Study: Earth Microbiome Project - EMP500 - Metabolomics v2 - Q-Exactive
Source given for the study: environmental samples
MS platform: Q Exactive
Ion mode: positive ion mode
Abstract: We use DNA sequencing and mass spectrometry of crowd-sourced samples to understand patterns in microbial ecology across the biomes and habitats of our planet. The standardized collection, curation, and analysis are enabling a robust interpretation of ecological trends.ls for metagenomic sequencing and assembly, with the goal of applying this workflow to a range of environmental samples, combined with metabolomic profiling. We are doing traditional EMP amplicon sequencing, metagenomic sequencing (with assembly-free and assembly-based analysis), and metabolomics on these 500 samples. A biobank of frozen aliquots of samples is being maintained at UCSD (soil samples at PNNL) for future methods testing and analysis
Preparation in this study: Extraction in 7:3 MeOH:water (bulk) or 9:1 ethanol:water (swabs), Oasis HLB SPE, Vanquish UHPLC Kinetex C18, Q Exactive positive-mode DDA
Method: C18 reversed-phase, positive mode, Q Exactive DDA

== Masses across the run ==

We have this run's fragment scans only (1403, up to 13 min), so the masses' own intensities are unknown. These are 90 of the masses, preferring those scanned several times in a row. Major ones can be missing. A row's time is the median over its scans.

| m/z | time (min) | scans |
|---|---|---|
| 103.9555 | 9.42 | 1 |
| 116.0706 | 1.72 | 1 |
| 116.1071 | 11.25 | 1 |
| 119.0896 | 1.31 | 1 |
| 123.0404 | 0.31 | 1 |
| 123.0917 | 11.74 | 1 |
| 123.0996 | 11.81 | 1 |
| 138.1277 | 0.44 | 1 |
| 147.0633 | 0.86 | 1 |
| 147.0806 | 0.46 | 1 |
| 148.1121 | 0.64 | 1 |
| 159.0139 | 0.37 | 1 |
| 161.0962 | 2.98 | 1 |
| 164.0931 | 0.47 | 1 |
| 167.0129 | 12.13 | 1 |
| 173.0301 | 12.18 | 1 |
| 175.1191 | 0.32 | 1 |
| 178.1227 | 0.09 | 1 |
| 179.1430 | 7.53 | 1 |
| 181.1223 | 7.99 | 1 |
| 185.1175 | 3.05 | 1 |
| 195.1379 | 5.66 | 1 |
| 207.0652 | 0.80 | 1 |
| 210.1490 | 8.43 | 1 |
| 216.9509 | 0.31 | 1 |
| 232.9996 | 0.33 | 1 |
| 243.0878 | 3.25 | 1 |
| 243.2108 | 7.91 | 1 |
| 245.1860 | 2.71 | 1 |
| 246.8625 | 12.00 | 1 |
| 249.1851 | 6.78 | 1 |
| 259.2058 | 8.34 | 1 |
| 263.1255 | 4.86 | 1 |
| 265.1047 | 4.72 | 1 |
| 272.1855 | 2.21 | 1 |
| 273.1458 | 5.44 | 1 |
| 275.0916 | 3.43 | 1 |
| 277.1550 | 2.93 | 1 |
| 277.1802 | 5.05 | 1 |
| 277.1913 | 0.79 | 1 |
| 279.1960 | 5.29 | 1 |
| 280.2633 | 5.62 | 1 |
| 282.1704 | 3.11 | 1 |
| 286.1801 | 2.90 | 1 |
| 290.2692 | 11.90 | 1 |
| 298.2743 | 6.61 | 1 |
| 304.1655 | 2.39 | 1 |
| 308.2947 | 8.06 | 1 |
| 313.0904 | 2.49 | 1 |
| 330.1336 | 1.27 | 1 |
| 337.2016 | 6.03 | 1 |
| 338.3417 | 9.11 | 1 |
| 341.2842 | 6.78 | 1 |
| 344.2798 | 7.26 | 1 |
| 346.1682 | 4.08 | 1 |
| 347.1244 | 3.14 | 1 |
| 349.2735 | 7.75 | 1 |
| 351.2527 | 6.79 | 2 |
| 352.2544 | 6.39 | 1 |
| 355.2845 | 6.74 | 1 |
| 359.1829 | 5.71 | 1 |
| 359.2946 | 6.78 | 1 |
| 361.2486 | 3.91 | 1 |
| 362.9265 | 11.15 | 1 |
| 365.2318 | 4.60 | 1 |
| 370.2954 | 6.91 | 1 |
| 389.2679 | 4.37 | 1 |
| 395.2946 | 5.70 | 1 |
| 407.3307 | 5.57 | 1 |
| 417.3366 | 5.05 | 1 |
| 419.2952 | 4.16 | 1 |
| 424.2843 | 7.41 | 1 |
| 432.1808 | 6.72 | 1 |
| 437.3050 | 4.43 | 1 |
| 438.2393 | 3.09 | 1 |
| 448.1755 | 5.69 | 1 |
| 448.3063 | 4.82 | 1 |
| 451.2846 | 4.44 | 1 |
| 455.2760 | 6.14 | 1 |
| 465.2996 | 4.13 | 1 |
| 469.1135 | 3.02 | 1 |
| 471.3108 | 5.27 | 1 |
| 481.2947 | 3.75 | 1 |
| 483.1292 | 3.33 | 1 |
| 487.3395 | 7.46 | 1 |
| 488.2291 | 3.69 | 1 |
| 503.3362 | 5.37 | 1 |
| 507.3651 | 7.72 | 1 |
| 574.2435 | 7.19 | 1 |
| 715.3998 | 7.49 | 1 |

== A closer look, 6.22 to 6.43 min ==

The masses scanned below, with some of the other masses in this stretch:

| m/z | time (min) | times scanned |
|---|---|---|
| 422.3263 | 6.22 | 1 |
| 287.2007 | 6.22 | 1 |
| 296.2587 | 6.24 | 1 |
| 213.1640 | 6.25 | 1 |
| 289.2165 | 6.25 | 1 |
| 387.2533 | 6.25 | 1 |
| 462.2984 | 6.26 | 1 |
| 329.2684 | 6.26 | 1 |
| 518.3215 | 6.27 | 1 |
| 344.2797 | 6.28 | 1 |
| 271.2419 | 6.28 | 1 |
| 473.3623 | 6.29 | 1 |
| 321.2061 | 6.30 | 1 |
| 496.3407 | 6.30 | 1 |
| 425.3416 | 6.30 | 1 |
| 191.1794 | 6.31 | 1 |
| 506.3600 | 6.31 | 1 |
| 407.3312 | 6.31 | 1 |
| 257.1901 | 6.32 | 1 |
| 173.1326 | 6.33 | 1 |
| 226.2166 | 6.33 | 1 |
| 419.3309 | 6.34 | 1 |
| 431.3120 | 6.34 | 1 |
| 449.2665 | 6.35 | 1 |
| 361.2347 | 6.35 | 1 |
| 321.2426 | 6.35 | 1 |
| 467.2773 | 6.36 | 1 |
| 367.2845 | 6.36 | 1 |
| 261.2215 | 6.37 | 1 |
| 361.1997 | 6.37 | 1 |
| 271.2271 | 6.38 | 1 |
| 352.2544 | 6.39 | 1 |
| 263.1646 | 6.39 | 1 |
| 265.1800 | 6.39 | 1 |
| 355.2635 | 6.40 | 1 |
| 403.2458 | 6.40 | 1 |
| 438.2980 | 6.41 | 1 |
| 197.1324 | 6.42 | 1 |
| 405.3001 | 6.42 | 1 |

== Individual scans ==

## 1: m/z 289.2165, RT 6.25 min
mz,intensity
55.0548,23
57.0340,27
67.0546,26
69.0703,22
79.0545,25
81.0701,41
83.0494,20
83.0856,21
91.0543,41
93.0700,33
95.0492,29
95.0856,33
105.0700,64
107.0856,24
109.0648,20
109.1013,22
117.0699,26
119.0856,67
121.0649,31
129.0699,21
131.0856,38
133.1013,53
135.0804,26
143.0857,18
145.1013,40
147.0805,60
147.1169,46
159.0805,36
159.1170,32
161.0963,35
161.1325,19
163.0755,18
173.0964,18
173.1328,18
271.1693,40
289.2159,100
The ion is C19H29O2+. Estimated probability 1.00.
Peak assignments: 289.2159 C19H29O2+ precursor; 173.1328 C13H17+; 173.0964 C12H13O+; 163.0755 C10H11O2+; 161.1325 C12H17+; 161.0963 C11H13O+; 159.1170 C12H15+; 159.0805 C11H11O+; 147.0805 C10H11O+; 143.0857 C11H11+; 135.0804 C9H11O+; 129.0699 C10H9+; 121.0649 C8H9O+; 119.0856 C9H11+; 117.0699 C9H9+; 109.1013 C8H13+; 109.0648 C7H9O+; 107.0856 C8H11+; 105.0700 C8H9+; 95.0856 C7H11+; 95.0492 C6H7O+; 93.0700 C7H9+; 91.0543 C7H7+; 83.0856 C6H11+; 83.0494 C5H7O+; 81.0701 C6H9+; 79.0545 C6H7+; 69.0703 C5H9+; 67.0546 C5H7+; 57.0340 C3H5O+; 55.0548 C4H7+

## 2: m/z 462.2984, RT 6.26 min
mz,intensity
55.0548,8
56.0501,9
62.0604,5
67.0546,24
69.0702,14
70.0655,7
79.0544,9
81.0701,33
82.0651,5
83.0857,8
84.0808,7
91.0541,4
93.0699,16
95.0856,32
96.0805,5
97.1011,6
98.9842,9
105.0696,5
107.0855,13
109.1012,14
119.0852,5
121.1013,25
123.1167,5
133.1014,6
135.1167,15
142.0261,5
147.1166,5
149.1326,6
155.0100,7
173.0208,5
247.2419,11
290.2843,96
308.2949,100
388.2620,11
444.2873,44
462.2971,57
Probably LPE O-18:3, C23H44NO6P, as [M+H]+. Estimated probability 0.85.
Peak assignments: 462.2971 C23H45NO6P+ precursor; 444.2873 C23H43NO5P+ (H2O lost); 388.2620 C20H39NO4P+ (C3H6O2 lost); 308.2949 C20H38NO+; 290.2843 C20H36N+; 247.2419 C18H31+; 173.0208 C3H10O6P+; 155.0100 C3H8O5P+; 149.1326 C11H17+; 142.0261 C2H9NO4P+; 123.1167 C9H15+; 119.0852 C9H11+; 109.1012 C8H13+; 107.0855 C8H11+; 105.0696 C8H9+; 98.9842 H4O4P+; 97.1011 C7H13+; 96.0805 C6H10N+; 95.0856 C7H11+; 93.0699 C7H9+; 84.0808 C5H10N+; 83.0857 C6H11+; 82.0651 C5H8N+; 81.0701 C6H9+; 79.0544 C6H7+; 70.0655 C4H8N+; 69.0702 C5H9+; 67.0546 C5H7+; 62.0604 C2H8NO+; 56.0501 C3H6N+; 55.0548 C4H7+

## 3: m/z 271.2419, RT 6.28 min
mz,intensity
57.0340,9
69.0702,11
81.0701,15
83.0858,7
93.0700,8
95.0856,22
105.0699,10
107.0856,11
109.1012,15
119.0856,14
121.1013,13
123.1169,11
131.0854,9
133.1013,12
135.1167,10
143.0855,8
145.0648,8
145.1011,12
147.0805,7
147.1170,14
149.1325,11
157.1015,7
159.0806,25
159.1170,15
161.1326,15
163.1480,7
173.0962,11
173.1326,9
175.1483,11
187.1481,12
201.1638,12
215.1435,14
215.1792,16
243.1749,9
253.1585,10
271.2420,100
The ion is C20H31+. Estimated probability 1.00.
Peak assignments: 271.2420 C20H31+ precursor; 215.1792 C16H23+ (C4H8 lost); 201.1638 C15H21+ (C5H10 lost); 187.1481 C14H19+ (C6H12 lost); 175.1483 C13H19+ (C7H12 lost); 173.1326 C13H17+ (C7H14 lost); 163.1480 C12H19+; 161.1326 C12H17+; 159.1170 C12H15+; 157.1015 C12H13+; 149.1325 C11H17+; 143.0855 C11H11+; 123.1169 C9H15+; 119.0856 C9H11+; 109.1012 C8H13+; 107.0856 C8H11+; 105.0699 C8H9+; 95.0856 C7H11+; 93.0700 C7H9+; 83.0858 C6H11+; 81.0701 C6H9+; 69.0702 C5H9+

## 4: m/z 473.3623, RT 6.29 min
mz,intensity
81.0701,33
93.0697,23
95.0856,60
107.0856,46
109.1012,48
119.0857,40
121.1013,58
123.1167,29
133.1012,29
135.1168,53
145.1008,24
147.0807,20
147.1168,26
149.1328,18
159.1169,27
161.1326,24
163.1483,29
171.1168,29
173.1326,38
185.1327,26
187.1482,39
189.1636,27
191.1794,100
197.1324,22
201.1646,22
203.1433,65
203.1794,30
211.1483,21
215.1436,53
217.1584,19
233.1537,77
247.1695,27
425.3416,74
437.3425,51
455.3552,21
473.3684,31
Ion C30H49O4+, likely [M+H]+ of C30H48O4; structure open. Estimated probability 0.92.
Peak assignments: 437.3425 C30H45O2+ (2 H2O lost); 425.3416 C29H45O2+ (CH4O2 lost); 247.1695 C16H23O2+; 233.1537 C15H21O2+; 217.1584 C15H21O+; 215.1436 C15H19O+; 211.1483 C16H19+; 203.1794 C15H23+; 203.1433 C14H19O+; 201.1646 C15H21+; 197.1324 C15H17+; 191.1794 C14H23+; 189.1636 C14H21+; 187.1482 C14H19+; 185.1327 C14H17+; 173.1326 C13H17+; 171.1168 C13H15+; 163.1483 C12H19+; 161.1326 C12H17+; 159.1169 C12H15+; 149.1328 C11H17+; 147.0807 C10H11O+; 123.1167 C9H15+; 119.0857 C9H11+; 109.1012 C8H13+; 107.0856 C8H11+; 95.0856 C7H11+; 93.0697 C7H9+; 81.0701 C6H9+

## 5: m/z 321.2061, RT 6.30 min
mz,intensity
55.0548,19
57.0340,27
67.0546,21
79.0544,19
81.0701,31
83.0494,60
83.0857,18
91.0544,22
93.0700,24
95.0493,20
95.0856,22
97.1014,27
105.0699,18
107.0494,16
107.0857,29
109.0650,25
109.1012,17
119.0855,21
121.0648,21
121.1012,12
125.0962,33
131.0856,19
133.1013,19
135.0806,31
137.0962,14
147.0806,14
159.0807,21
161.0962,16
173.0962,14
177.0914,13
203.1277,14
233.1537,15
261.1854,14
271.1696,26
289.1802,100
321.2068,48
The ion is C19H29O4+. Estimated probability 1.00.
Peak assignments: 321.2068 C19H29O4+ precursor; 289.1802 C18H25O3+ (CH4O lost); 271.1696 C18H23O2+; 261.1854 C17H25O2+ (C2H4O2 lost); 233.1537 C15H21O2+ (C4H8O2 lost); 203.1277 C10H19O4+; 177.0914 C11H13O2+; 173.0962 C12H13O+; 161.0962 C11H13O+; 159.0807 C11H11O+; 147.0806 C10H11O+; 137.0962 C9H13O+; 135.0806 C9H11O+; 125.0962 C8H13O+; 121.0648 C8H9O+; 119.0855 C9H11+; 109.1012 C8H13+; 109.0650 C7H9O+; 107.0857 C8H11+; 107.0494 C7H7O+; 105.0699 C8H9+; 97.1014 C7H13+; 95.0856 C7H11+; 95.0493 C6H7O+; 93.0700 C7H9+; 91.0544 C7H7+; 83.0857 C6H11+; 83.0494 C5H7O+; 81.0701 C6H9+; 79.0544 C6H7+; 67.0546 C5H7+; 57.0340 C3H5O+; 55.0548 C4H7+
Ranked candidates for C19H28O4 [M+H]+: CCC(=O)C=CC1=C(CCCCCCCC(=O)OC)C(=O)CC1 11%; CCC1=C(C=CC(=O)CCCCCCCC(=O)OC)CCC1=O 8%; not listed 81%

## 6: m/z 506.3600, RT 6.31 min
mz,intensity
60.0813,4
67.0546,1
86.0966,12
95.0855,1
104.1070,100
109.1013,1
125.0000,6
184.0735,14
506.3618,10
Probably LPC O-18:2, C26H52NO6P, as [M+H]+. Estimated probability 0.78.
Peak assignments: 506.3618 C26H53NO6P+ precursor; 184.0735 C5H15NO4P+; 125.0000 C2H6O4P+; 104.1070 C5H14NO+; 86.0966 C5H12N+

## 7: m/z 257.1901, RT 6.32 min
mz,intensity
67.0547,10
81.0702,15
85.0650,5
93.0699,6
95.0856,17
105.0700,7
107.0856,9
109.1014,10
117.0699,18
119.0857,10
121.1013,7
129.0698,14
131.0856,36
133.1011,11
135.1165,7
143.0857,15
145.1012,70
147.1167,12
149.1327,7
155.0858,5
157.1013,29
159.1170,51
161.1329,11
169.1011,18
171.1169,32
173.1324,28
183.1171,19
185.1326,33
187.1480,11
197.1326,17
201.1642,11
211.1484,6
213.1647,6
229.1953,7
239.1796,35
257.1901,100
The ion is C18H25O+. Estimated probability 1.00.
Peak assignments: 257.1901 C18H25O+ precursor; 239.1796 C18H23+ (H2O lost); 229.1953 C17H25+ (CO lost); 213.1647 C16H21+ (C2H4O lost); 211.1484 C16H19+ (C2H6O lost); 201.1642 C15H21+ (C3H4O lost); 197.1326 C15H17+ (C3H8O lost); 187.1480 C14H19+ (C4H6O lost); 185.1326 C14H17+ (C4H8O lost); 183.1171 C14H15+ (C4H10O lost); 173.1324 C13H17+ (C5H8O lost); 171.1169 C13H15+ (C5H10O lost); 169.1011 C13H13+ (C5H12O lost); 161.1329 C12H17+ (C6H8O lost); 159.1170 C12H15+ (C6H10O lost); 157.1013 C12H13+; 155.0858 C12H11+; 149.1327 C11H17+; 143.0857 C11H11+; 129.0698 C10H9+; 119.0857 C9H11+; 117.0699 C9H9+; 109.1014 C8H13+; 107.0856 C8H11+; 105.0700 C8H9+; 95.0856 C7H11+; 93.0699 C7H9+; 85.0650 C5H9O+; 81.0702 C6H9+; 67.0547 C5H7+

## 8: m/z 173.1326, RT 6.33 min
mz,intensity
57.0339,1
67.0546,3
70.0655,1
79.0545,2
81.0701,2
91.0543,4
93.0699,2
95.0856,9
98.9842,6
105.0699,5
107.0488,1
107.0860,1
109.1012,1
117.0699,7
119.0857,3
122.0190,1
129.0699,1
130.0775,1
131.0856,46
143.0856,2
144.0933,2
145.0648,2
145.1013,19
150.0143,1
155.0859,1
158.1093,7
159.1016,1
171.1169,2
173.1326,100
The ion is C13H17+. Estimated probability 0.99.
Peak assignments: 173.1326 C13H17+ precursor; 158.1093 C12H14+•; 143.0856 C11H11+ (C2H6 lost); 119.0857 C9H11+ (C4H6 lost); 117.0699 C9H9+ (C4H8 lost); 105.0699 C8H9+ (C5H8 lost); 95.0856 C7H11+ (C6H6 lost); 93.0699 C7H9+ (C6H8 lost); 91.0543 C7H7+ (C6H10 lost); 81.0701 C6H9+ (C7H8 lost); 79.0545 C6H7+ (C7H10 lost); 67.0546 C5H7+

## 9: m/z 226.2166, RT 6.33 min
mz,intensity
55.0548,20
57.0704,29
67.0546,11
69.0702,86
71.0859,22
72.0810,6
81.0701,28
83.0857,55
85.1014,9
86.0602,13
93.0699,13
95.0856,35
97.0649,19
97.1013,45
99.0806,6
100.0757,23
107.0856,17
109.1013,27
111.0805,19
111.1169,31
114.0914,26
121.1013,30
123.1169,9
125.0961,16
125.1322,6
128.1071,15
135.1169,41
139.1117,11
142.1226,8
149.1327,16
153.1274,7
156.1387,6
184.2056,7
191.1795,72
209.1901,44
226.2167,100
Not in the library, but it fragments like FA 18:1 amide offset by -56.0626 = -C4H8. Ion C14H28NO+, neutral C14H27NO. Most simply C4H8 fewer (shorter chain), position undetermined.
Peak assignments: 226.2167 C14H28NO+ precursor; 209.1901 C14H25O+ (NH3 lost); 191.1795 C14H23+ (H2O + NH3 lost); 184.2056 C12H26N+ (C2H2O lost); 156.1387 C9H18NO+ (C5H10 lost); 153.1274 C10H17O+ (C4H11N lost); 149.1327 C11H17+; 142.1226 C8H16NO+ (C6H12 lost); 139.1117 C9H15O+ (C5H13N lost); 128.1071 C7H14NO+ (C7H14 lost); 125.1322 C9H17+; 125.0961 C8H13O+; 123.1169 C9H15+; 114.0914 C6H12NO+; 111.1169 C8H15+; 111.0805 C7H11O+; 109.1013 C8H13+; 107.0856 C8H11+; 100.0757 C5H10NO+; 97.1013 C7H13+; 97.0649 C6H9O+; 95.0856 C7H11+; 93.0699 C7H9+; 86.0602 C4H8NO+; 85.1014 C6H13+; 83.0857 C6H11+; 81.0701 C6H9+; 72.0810 C4H10N+; 71.0859 C5H11+; 69.0702 C5H9+; 67.0546 C5H7+; 57.0704 C4H9+; 55.0548 C4H7+

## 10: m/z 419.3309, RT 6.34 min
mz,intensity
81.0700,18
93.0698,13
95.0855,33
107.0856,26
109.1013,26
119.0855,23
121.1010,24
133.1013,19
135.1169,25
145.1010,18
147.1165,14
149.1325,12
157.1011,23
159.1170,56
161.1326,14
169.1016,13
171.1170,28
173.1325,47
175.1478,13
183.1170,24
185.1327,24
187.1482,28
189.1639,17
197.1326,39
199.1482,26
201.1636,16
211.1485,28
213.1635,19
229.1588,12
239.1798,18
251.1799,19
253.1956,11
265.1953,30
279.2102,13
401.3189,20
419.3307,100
Ion formula probably C30H43O+. Estimated probability 0.76.
Peak assignments: 419.3307 C30H43O+ precursor; 279.2102 C21H27+; 265.1953 C20H25+; 253.1956 C19H25+; 251.1799 C19H23+; 239.1798 C18H23+; 229.1588 C16H21O+; 213.1635 C16H21+; 211.1485 C16H19+; 201.1636 C15H21+; 199.1482 C15H19+; 197.1326 C15H17+; 189.1639 C14H21+; 187.1482 C14H19+; 185.1327 C14H17+; 183.1170 C14H15+; 175.1478 C13H19+; 173.1325 C13H17+; 171.1170 C13H15+; 169.1016 C13H13+; 161.1326 C12H17+; 159.1170 C12H15+; 157.1011 C12H13+; 149.1325 C11H17+; 119.0855 C9H11+; 109.1013 C8H13+; 107.0856 C8H11+; 95.0855 C7H11+; 93.0698 C7H9+; 81.0700 C6H9+

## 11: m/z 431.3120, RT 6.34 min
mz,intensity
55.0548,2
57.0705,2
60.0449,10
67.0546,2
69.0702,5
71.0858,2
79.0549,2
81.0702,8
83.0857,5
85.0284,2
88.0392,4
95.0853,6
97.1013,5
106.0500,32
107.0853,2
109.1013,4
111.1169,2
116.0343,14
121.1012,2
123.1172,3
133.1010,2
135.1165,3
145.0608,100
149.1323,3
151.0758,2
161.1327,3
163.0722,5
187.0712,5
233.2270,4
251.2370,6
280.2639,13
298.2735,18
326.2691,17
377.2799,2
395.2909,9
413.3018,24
Ion C22H43N2O6+, likely [M+H]+ of C22H42N2O6; structure open. Estimated probability 0.98.
Peak assignments: 413.3018 C22H41N2O5+ (H2O lost); 395.2909 C22H39N2O4+ (2 H2O lost); 326.2691 C19H36NO3+; 298.2735 C18H36NO2+; 280.2639 C18H34NO+; 251.2370 C17H31O+; 233.2270 C17H29+; 187.0712 C7H11N2O4+; 163.0722 C5H11N2O4+; 145.0608 C5H9N2O3+; 116.0343 C4H6NO3+; 109.1013 C8H13+; 106.0500 C3H8NO3+; 97.1013 C7H13+; 95.0853 C7H11+; 83.0857 C6H11+; 81.0702 C6H9+; 69.0702 C5H9+; 60.0449 C2H6NO+

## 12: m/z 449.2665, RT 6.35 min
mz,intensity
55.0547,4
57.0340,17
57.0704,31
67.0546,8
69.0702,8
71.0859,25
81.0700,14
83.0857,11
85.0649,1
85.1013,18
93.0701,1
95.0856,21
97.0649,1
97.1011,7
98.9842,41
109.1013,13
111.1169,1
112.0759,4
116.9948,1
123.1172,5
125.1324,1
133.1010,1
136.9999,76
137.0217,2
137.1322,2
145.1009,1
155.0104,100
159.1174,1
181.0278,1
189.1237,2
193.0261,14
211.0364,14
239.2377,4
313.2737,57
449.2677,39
By mass alone: 109.1013 C8H13+, 97.1011 C7H13+, 95.0856 C7H11+, 85.1013 C6H13+, 83.0857 C6H11+, 81.0700 C6H9+, 71.0859 C5H11+, 69.0702 C5H9+, 67.0546 C5H7+. Tentative formulas, best first: C22H42O7P+, score 0.38.

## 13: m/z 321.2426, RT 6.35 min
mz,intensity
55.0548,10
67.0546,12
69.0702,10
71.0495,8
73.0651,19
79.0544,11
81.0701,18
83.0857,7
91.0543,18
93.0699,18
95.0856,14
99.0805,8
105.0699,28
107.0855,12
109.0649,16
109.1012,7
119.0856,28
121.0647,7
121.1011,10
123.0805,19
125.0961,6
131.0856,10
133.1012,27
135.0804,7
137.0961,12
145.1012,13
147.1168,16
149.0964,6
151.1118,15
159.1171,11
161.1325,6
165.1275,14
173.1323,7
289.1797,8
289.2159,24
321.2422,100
The ion is C20H33O3+. Estimated probability 1.00.
Peak assignments: 321.2422 C20H33O3+ precursor; 289.2159 C19H29O2+ (CH4O lost); 173.1323 C13H17+; 165.1275 C11H17O+; 161.1325 C12H17+; 159.1171 C12H15+; 151.1118 C10H15O+; 149.0964 C10H13O+; 137.0961 C9H13O+; 135.0804 C9H11O+; 125.0961 C8H13O+; 123.0805 C8H11O+; 121.0647 C8H9O+; 119.0856 C9H11+; 109.1012 C8H13+; 109.0649 C7H9O+; 107.0855 C8H11+; 105.0699 C8H9+; 99.0805 C6H11O+; 95.0856 C7H11+; 93.0699 C7H9+; 91.0543 C7H7+; 83.0857 C6H11+; 81.0701 C6H9+; 79.0544 C6H7+; 73.0651 C4H9O+; 71.0495 C4H7O+; 69.0702 C5H9+; 67.0546 C5H7+; 55.0548 C4H7+

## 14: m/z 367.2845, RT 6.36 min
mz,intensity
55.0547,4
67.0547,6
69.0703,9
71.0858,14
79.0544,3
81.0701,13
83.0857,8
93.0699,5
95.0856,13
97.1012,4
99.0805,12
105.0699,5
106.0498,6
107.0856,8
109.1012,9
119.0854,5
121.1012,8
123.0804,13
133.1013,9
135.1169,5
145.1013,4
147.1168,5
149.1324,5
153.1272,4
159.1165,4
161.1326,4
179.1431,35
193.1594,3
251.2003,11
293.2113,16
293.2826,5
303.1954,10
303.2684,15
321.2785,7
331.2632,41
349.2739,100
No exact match. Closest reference: FA 18:2;O ([M+H]+ 297.2424), shifted by +70.0419 (+C4H6O). Likely C22H38O4, observed as [M+H]+. The scaffold is a hypothesis.
Peak assignments: 349.2739 C22H37O3+ (H2O lost); 331.2632 C22H35O2+ (2 H2O lost); 321.2785 C21H37O2+ (CH2O2 lost); 303.2684 C21H35O+ (CH2O2 + H2O lost); 293.2113 C18H29O3+ (C4H10O lost); 251.2003 C16H27O2+; 193.1594 C13H21O+; 179.1431 C12H19O+; 161.1326 C12H17+; 159.1165 C12H15+; 153.1272 C10H17O+; 149.1324 C11H17+; 119.0854 C9H11+; 109.1012 C8H13+; 107.0856 C8H11+; 105.0699 C8H9+; 99.0805 C6H11O+; 97.1012 C7H13+; 95.0856 C7H11+; 93.0699 C7H9+; 83.0857 C6H11+; 81.0701 C6H9+; 79.0544 C6H7+

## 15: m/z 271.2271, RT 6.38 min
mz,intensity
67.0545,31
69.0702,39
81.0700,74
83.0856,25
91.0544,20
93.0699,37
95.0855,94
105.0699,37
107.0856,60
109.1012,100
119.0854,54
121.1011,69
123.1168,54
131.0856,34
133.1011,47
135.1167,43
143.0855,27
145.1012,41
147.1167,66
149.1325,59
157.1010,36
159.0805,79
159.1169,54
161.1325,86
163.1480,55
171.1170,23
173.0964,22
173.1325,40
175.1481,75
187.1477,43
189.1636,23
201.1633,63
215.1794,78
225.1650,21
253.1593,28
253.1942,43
The ion is C16H31O3+. Estimated probability 0.98.
Peak assignments: 201.1633 C15H21+; 189.1636 C14H21+; 187.1477 C14H19+; 175.1481 C13H19+; 173.1325 C13H17+; 149.1325 C11H17+; 123.1168 C9H15+; 119.0854 C9H11+; 109.1012 C8H13+; 107.0856 C8H11+; 105.0699 C8H9+; 95.0855 C7H11+; 93.0699 C7H9+; 91.0544 C7H7+; 83.0856 C6H11+; 81.0700 C6H9+; 69.0702 C5H9+; 67.0545 C5H7+

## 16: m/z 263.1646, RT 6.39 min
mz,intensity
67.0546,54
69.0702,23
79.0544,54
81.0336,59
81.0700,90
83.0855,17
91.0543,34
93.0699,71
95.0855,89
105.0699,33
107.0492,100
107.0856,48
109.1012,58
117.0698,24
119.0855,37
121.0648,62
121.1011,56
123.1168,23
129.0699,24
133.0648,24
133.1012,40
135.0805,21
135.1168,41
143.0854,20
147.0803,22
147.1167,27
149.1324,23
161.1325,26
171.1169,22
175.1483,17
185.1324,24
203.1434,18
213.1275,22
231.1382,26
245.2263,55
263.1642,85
The ion is C16H23O3+. Another ion of the same compound would help confirm this. Estimated probability 0.94.
Peak assignments: 263.1642 C16H23O3+ precursor; 231.1382 C15H19O2+ (CH4O lost); 213.1275 C15H17O+; 203.1434 C14H19O+ (C2H4O2 lost); 185.1324 C14H17+ (C2H6O3 lost); 175.1483 C13H19+ (C3H4O3 lost); 171.1169 C13H15+ (C3H8O3 lost); 161.1325 C12H17+; 149.1324 C11H17+; 147.0803 C10H11O+; 143.0854 C11H11+; 135.0805 C9H11O+; 133.0648 C9H9O+; 129.0699 C10H9+; 123.1168 C9H15+; 121.0648 C8H9O+; 119.0855 C9H11+; 117.0698 C9H9+; 109.1012 C8H13+; 107.0856 C8H11+; 107.0492 C7H7O+; 105.0699 C8H9+; 95.0855 C7H11+; 93.0699 C7H9+; 91.0543 C7H7+; 83.0855 C6H11+; 81.0700 C6H9+; 81.0336 C5H5O+; 79.0544 C6H7+; 69.0702 C5H9+; 67.0546 C5H7+

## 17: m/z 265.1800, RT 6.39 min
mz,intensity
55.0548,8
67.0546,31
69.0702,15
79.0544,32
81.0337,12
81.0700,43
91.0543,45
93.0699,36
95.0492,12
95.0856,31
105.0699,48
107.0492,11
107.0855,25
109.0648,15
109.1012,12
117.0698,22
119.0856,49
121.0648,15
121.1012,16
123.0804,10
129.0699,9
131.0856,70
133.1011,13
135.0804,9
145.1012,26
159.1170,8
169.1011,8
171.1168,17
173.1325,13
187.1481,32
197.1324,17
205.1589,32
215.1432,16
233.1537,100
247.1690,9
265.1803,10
The ion is C16H25O3+. Estimated probability 1.00.
Peak assignments: 265.1803 C16H25O3+ precursor; 247.1690 C16H23O2+ (H2O lost); 233.1537 C15H21O2+ (CH4O lost); 215.1432 C15H19O+; 205.1589 C14H21O+ (C2H4O2 lost); 197.1324 C15H17+; 187.1481 C14H19+ (C2H6O3 lost); 173.1325 C13H17+ (C3H8O3 lost); 171.1168 C13H15+; 169.1011 C13H13+; 159.1170 C12H15+; 135.0804 C9H11O+; 129.0699 C10H9+; 123.0804 C8H11O+; 121.0648 C8H9O+; 119.0856 C9H11+; 117.0698 C9H9+; 109.1012 C8H13+; 109.0648 C7H9O+; 107.0855 C8H11+; 107.0492 C7H7O+; 105.0699 C8H9+; 95.0856 C7H11+; 95.0492 C6H7O+; 93.0699 C7H9+; 91.0543 C7H7+; 81.0700 C6H9+; 81.0337 C5H5O+; 79.0544 C6H7+; 69.0702 C5H9+; 67.0546 C5H7+; 55.0548 C4H7+

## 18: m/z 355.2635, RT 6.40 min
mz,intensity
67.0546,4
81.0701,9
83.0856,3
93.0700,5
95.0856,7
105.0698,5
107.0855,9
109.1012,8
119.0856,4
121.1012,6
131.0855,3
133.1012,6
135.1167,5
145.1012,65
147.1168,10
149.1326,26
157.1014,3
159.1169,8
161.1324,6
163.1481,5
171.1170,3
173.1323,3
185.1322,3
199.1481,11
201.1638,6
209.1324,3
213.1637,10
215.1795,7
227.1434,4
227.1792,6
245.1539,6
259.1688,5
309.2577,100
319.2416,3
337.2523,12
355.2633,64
The ion is C24H35O2+. Estimated probability 1.00.
Peak assignments: 355.2633 C24H35O2+ precursor; 337.2523 C24H33O+ (H2O lost); 309.2577 C23H33+ (CH2O2 lost); 259.1688 C17H23O2+ (C7H12 lost); 245.1539 C16H21O2+; 227.1792 C17H23+; 227.1434 C16H19O+; 215.1795 C16H23+; 213.1637 C16H21+; 201.1638 C15H21+; 199.1481 C15H19+; 163.1481 C12H19+; 161.1324 C12H17+; 159.1169 C12H15+; 149.1326 C11H17+; 119.0856 C9H11+; 109.1012 C8H13+; 107.0855 C8H11+; 105.0698 C8H9+; 95.0856 C7H11+; 93.0700 C7H9+; 81.0701 C6H9+

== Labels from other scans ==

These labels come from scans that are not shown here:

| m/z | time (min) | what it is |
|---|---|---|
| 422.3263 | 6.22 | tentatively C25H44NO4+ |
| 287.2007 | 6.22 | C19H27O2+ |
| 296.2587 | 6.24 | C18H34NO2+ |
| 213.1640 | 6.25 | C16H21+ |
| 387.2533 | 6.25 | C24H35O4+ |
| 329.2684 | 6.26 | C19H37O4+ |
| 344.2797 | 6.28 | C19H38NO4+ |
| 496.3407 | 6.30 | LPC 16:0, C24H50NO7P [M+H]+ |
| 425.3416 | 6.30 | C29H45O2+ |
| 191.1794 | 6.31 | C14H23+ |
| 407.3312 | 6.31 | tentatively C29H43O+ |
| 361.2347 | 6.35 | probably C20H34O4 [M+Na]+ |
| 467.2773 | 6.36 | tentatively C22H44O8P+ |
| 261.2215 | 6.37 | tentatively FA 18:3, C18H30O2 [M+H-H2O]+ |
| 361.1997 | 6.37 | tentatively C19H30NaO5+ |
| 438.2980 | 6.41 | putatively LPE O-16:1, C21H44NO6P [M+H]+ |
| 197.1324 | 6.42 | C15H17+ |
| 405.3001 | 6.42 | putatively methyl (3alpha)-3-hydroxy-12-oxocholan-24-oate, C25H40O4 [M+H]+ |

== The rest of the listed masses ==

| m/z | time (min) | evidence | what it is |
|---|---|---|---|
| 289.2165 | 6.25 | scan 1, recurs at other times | C19H29O2+ (perhaps background, or a peak's tail) |
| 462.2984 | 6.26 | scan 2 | likely LPE O-18:3, C23H44NO6P [M+H]+ |
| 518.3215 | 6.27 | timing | probably [M+Na]+ of the molecule that gives 496.3407 (LPC 16:0) |
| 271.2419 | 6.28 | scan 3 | C20H31+ |
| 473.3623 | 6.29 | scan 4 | probably C30H48O4 [M+H]+ |
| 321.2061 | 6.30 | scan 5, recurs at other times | C19H29O4+ (perhaps background, or a peak's tail) |
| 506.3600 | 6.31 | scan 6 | likely LPC O-18:2, C26H52NO6P [M+H]+ |
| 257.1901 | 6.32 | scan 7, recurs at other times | C18H25O+ (perhaps background, or a peak's tail) |
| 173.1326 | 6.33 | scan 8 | C13H17+ |
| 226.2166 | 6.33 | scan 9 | C14H28NO+ |
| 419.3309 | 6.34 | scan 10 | tentatively C30H43O+ |
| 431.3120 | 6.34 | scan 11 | probably C22H42N2O6 [M+H]+ |
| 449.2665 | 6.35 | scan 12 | unassigned |
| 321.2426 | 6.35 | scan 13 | C20H33O3+ |
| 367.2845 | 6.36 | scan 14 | probably C22H38O4 [M+H]+ |
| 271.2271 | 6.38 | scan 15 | C16H31O3+ |
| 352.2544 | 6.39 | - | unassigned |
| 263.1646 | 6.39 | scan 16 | probably C16H23O3+ |
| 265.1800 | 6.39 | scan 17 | C16H25O3+ |
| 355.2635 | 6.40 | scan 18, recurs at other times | C24H35O2+ (perhaps background, or a peak's tail) |
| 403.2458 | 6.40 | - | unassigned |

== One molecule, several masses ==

- At 6.30 min, 2 masses probably come from one molecule, LPC 16:0 (C24H50NO7P): 496.3407 [M+H]+ and 518.3215 [M+Na]+.